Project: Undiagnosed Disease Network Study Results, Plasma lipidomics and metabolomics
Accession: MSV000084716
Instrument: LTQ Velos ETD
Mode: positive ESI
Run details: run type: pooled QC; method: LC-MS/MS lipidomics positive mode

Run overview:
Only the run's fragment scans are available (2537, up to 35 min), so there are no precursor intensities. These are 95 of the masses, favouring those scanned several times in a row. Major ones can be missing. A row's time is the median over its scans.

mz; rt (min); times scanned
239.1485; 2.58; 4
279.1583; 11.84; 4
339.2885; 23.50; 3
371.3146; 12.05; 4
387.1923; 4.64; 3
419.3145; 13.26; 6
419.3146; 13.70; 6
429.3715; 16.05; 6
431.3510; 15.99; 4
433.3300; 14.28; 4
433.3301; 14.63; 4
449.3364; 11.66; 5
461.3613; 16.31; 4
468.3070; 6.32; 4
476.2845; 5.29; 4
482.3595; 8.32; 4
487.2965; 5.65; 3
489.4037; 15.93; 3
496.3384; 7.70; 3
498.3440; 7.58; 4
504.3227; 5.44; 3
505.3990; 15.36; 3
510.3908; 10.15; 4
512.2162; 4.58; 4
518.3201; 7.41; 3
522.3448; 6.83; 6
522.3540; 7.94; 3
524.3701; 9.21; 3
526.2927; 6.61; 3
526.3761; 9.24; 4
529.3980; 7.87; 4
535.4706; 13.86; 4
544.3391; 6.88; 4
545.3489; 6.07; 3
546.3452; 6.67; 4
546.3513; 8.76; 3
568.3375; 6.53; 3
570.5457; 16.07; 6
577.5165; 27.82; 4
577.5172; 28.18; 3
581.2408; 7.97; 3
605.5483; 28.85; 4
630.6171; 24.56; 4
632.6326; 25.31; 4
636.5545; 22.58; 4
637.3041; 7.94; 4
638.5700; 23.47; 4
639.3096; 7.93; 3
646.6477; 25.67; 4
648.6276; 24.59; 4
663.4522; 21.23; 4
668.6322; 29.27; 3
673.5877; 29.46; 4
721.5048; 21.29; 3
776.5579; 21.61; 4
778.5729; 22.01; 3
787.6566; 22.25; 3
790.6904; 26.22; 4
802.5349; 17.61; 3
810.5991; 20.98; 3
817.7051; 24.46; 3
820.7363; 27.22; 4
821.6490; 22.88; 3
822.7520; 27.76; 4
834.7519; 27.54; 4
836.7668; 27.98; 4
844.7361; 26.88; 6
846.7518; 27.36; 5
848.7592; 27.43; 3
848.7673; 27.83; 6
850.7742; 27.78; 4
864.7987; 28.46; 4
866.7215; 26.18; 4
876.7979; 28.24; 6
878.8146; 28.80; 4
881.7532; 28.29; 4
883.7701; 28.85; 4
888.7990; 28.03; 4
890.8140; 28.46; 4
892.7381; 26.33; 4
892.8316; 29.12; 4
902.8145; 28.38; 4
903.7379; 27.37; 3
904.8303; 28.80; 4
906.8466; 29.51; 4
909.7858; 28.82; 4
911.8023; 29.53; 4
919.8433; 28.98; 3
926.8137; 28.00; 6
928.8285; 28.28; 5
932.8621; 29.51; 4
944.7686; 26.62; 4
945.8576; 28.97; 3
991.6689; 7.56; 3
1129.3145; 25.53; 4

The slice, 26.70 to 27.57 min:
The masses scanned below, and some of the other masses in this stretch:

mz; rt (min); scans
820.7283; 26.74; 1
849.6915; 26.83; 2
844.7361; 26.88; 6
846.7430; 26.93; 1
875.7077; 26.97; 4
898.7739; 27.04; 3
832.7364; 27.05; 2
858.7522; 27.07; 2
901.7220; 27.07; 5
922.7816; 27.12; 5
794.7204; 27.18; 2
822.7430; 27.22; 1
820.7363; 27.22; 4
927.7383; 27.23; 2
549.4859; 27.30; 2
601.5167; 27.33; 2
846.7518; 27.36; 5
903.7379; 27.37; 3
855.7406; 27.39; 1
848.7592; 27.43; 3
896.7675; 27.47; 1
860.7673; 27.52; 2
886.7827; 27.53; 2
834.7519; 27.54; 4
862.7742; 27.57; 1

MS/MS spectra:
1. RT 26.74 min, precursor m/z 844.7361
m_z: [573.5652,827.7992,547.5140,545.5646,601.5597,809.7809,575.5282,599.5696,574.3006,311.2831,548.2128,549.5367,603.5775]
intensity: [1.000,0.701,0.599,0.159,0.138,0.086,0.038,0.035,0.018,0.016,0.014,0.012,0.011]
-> Tentative composition C53H98NO6+. This scan alone may not settle the call.

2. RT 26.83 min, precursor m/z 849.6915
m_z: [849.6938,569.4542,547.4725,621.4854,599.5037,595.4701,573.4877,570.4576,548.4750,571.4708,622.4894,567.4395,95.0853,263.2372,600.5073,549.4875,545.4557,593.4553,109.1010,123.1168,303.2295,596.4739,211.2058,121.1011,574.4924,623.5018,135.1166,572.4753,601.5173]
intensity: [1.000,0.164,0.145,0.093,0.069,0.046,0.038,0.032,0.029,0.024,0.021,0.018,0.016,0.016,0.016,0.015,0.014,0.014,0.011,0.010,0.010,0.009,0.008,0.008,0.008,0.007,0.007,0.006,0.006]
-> Tentative composition C53H94NaO6+.
Peaks: 849.6938: C53H94NaO6+ (precursor); 621.4854: C39H66NaO4+; 599.5037: C39H67O4+; 593.4553: C37H62NaO4+; 573.4877: C37H65O4+; 549.4875: C35H65O4+; 547.4725: C35H63O4+; 303.2295: C18H32NaO2+; 263.2372: C18H31O+; 211.2058: C14H27O+; 135.1166: C10H15+; 123.1168: C9H15+; 121.1011: C9H13+; 109.1010: C8H13+; 95.0853: C7H11+

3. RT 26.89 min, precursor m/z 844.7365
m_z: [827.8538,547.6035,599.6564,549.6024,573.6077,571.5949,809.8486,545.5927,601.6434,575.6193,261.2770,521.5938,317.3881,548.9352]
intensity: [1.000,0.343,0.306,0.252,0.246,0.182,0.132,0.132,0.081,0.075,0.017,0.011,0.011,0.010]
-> Tentative composition C53H98NO6+.

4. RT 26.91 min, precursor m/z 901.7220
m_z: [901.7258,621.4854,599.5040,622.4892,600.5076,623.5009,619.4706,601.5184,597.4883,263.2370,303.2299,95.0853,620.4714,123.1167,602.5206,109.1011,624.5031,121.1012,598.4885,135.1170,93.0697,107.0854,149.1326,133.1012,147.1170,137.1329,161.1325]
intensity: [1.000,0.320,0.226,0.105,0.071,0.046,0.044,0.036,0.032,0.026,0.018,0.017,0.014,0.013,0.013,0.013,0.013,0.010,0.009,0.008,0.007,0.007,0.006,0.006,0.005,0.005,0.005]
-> Tentative composition C57H98NaO6+.
Peaks: 901.7258: C57H98NaO6+ (precursor); 599.5040: C39H67O4+; 597.4883: C39H65O4+; 303.2299: C18H32NaO2+; 263.2370: C18H31O+; 123.1167: C9H15+; 95.0853: C7H11+

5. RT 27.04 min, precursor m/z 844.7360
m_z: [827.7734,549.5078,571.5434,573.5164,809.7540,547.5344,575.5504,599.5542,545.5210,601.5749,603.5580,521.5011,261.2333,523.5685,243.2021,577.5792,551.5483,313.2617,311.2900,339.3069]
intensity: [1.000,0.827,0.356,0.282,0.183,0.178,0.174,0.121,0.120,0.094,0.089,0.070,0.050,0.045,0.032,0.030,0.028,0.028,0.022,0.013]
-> Tentative composition C53H98NO6+.

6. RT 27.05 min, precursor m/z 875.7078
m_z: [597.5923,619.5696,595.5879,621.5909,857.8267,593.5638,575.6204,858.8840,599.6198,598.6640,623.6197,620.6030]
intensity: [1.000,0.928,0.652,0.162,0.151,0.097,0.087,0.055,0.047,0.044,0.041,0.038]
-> The ion is C55H96NaO6+. This scan alone may not settle the call.

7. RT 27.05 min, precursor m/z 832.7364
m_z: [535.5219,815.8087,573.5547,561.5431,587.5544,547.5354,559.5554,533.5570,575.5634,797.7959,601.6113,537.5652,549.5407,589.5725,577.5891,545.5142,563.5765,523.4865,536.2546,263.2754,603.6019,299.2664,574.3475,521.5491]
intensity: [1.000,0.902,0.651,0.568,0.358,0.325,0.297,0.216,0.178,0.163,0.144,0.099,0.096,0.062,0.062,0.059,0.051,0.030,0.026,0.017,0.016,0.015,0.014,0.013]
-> Tentative composition C52H98NO6+.

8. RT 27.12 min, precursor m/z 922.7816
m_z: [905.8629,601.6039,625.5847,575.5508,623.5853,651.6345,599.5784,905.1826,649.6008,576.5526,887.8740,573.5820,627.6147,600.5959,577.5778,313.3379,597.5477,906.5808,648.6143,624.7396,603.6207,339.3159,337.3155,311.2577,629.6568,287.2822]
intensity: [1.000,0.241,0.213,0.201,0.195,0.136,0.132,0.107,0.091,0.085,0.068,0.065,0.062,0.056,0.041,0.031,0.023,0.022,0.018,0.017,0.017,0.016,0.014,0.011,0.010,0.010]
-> Tentative composition C59H104NO6+.

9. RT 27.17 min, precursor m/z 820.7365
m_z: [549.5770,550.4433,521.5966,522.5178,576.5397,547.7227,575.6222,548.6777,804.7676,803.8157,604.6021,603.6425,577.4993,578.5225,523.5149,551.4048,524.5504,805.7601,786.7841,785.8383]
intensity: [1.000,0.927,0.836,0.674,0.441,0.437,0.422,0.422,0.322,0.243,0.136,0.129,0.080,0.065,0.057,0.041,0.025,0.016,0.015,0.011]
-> Tentative composition C51H98NO6+.

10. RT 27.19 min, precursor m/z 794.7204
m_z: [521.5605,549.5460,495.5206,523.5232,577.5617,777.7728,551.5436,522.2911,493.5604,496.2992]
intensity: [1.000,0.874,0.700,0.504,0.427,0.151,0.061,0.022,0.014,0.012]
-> The ion is C49H96NO6+. This scan alone may not settle the call.

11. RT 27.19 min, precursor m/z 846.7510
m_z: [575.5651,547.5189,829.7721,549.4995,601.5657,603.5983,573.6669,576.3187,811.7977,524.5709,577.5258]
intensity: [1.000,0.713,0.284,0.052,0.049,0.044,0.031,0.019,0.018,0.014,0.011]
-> The ion is C53H100NO6+. (p = 0.95) Class: Glycerolipids. This scan alone may not settle the call.

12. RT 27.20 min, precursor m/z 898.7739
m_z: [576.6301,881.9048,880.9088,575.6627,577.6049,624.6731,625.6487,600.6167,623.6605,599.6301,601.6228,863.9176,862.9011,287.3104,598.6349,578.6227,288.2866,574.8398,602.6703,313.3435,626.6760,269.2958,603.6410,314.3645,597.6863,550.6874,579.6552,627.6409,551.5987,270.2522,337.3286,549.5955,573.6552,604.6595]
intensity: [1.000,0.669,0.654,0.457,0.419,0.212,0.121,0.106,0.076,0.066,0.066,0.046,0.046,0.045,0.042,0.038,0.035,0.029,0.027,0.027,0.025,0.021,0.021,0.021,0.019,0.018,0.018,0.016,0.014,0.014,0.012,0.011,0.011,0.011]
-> Tentative composition C57H102NO6+. The selected precursor is its M+2 isotope peak.

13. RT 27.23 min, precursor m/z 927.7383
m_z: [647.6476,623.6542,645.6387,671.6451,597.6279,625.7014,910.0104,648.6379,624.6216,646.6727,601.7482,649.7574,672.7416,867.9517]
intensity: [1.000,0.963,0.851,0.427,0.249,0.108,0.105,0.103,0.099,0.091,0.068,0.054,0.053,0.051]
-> The ion is C59H100NaO6+. This scan alone may not settle the call.

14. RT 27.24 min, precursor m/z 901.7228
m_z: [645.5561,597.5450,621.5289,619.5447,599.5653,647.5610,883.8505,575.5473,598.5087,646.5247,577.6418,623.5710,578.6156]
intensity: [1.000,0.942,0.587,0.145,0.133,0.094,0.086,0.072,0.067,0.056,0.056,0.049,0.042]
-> Likely formula C57H98O6 ([M+Na]+, ion C57H98NaO6+). (p = 0.91). Class: Glycerolipids. This scan alone may not settle the call.
Peaks: 645.5561: C43H74NaO2+; 623.5710: C41H76NaO2+; 619.5447: C43H71O2+; 597.5450: C37H73O5+

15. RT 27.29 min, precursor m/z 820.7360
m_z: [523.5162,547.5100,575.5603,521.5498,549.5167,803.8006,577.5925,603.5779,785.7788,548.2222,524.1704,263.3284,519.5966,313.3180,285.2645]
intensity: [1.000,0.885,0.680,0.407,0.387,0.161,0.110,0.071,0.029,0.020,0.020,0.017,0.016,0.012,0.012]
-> The ion is C51H98NO6+. (p = 0.93). Class: Glycerolipids. This scan alone may not settle the call.
Peaks: 577.5925: C39H77O2+; 547.5100: C36H67O3+

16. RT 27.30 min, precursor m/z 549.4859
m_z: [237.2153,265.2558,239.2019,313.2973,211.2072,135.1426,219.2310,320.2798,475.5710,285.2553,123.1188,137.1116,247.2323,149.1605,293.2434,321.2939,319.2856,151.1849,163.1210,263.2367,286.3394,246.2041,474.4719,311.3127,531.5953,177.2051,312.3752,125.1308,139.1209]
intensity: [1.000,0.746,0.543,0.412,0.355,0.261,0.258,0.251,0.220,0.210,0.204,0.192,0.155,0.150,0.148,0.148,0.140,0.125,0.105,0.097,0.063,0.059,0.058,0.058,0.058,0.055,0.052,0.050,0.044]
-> The ion is C35H65O4+. This scan alone may not settle the call.

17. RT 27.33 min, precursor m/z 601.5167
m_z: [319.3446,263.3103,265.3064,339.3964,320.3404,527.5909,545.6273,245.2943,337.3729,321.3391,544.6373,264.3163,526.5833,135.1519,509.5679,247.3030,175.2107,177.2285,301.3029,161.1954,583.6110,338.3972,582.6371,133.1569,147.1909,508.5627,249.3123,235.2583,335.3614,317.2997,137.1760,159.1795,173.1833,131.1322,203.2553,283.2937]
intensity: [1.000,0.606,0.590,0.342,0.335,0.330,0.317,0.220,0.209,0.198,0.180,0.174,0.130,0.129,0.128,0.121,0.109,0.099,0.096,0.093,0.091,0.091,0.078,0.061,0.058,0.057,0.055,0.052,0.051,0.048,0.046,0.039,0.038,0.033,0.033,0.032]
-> Tentative composition C39H69O4+. This scan alone may not settle the call.

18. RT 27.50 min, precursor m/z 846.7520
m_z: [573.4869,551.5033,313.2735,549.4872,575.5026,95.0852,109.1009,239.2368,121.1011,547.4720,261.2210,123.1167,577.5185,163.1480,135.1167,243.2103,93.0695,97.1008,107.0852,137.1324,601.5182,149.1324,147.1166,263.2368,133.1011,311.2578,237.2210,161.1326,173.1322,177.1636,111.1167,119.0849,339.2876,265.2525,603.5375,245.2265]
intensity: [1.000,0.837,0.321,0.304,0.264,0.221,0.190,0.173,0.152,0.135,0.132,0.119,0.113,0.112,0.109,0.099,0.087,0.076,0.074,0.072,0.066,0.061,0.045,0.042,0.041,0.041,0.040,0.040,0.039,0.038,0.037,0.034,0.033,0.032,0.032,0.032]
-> triacylglycerol; TG 50:3; C53H96O6; [M+NH4]+.
Peaks: 601.5182: C39H69O4+; 577.5185: C37H69O4+; 575.5026: C37H67O4+; 573.4869: C37H65O4+; 551.5033: C35H67O4+; 549.4872: C35H65O4+; 547.4720: C35H63O4+; 313.2735: C19H37O3+; 311.2578: C19H35O3+; 263.2368: C18H31O+; 261.2210: C18H29O+; 243.2103: C18H27+; 239.2368: C16H31O+; 163.1480: C12H19+; 149.1324: C11H17+; 147.1166: C11H15+; 137.1324: C10H17+; 135.1167: C10H15+; 133.1011: C10H13+; 123.1167: C9H15+; 121.1011: C9H13+; 109.1009: C8H13+; 107.0852: C8H11+; 97.1008: C7H13+; 95.0852: C7H11+; 93.0695: C7H9+

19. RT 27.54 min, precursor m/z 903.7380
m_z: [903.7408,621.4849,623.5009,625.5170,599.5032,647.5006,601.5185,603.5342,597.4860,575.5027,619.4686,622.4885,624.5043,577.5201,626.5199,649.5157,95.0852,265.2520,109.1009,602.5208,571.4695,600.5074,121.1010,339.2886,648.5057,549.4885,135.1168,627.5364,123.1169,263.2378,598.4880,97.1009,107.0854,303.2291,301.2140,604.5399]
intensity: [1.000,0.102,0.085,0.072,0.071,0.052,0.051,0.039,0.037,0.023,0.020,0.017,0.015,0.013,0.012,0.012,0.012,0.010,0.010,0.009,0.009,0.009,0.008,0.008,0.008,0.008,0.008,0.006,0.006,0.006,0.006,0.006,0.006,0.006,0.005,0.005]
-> Likely formula C57H100O6 ([M+Na]+, ion C57H100NaO6+). (p = 0.94). Class: Glycerolipids.
Peaks: 903.7408: C57H100NaO6+ (precursor); 647.5006: C41H68NaO4+; 627.5364: C41H71O4+; 619.4686: C39H64NaO4+; 599.5032: C39H67O4+; 577.5201: C37H69O4+; 549.4885: C35H65O4+; 339.2886: C21H39O3+; 303.2291: C18H32NaO2+; 301.2140: C18H30NaO2+; 265.2520: C18H33O+; 135.1168: C10H15+; 123.1169: C9H15+; 121.1010: C9H13+; 109.1009: C8H13+; 107.0854: C8H11+; 97.1009: C7H13+; 95.0852: C7H11+

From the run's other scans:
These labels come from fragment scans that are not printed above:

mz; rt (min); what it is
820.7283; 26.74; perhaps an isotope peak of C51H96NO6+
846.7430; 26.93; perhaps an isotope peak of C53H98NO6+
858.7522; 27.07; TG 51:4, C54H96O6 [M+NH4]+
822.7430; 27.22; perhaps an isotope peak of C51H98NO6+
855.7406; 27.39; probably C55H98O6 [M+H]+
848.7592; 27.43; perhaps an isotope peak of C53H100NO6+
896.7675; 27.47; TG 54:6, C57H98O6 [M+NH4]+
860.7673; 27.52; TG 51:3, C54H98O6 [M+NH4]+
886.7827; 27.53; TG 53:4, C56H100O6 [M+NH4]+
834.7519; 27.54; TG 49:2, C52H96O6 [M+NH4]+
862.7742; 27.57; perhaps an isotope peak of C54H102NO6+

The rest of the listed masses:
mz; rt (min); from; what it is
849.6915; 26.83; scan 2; tentatively C53H94NaO6+
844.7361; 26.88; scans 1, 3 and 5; tentatively C53H98NO6+
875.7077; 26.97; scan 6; probably C55H96NaO6+
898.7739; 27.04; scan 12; perhaps an isotope peak of C57H102NO6+
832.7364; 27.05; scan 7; tentatively C52H98NO6+
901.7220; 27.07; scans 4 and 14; probably C57H98O6 [M+Na]+
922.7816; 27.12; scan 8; tentatively C59H104NO6+
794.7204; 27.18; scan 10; probably C49H96NO6+
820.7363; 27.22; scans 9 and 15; tentatively C51H98NO6+
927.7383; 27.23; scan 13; probably C59H100NaO6+
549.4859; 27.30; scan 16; probably C35H65O4+
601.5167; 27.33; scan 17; tentatively C39H69O4+
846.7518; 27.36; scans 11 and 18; TG 50:3, C53H96O6 [M+NH4]+
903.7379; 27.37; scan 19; probably C57H100O6 [M+Na]+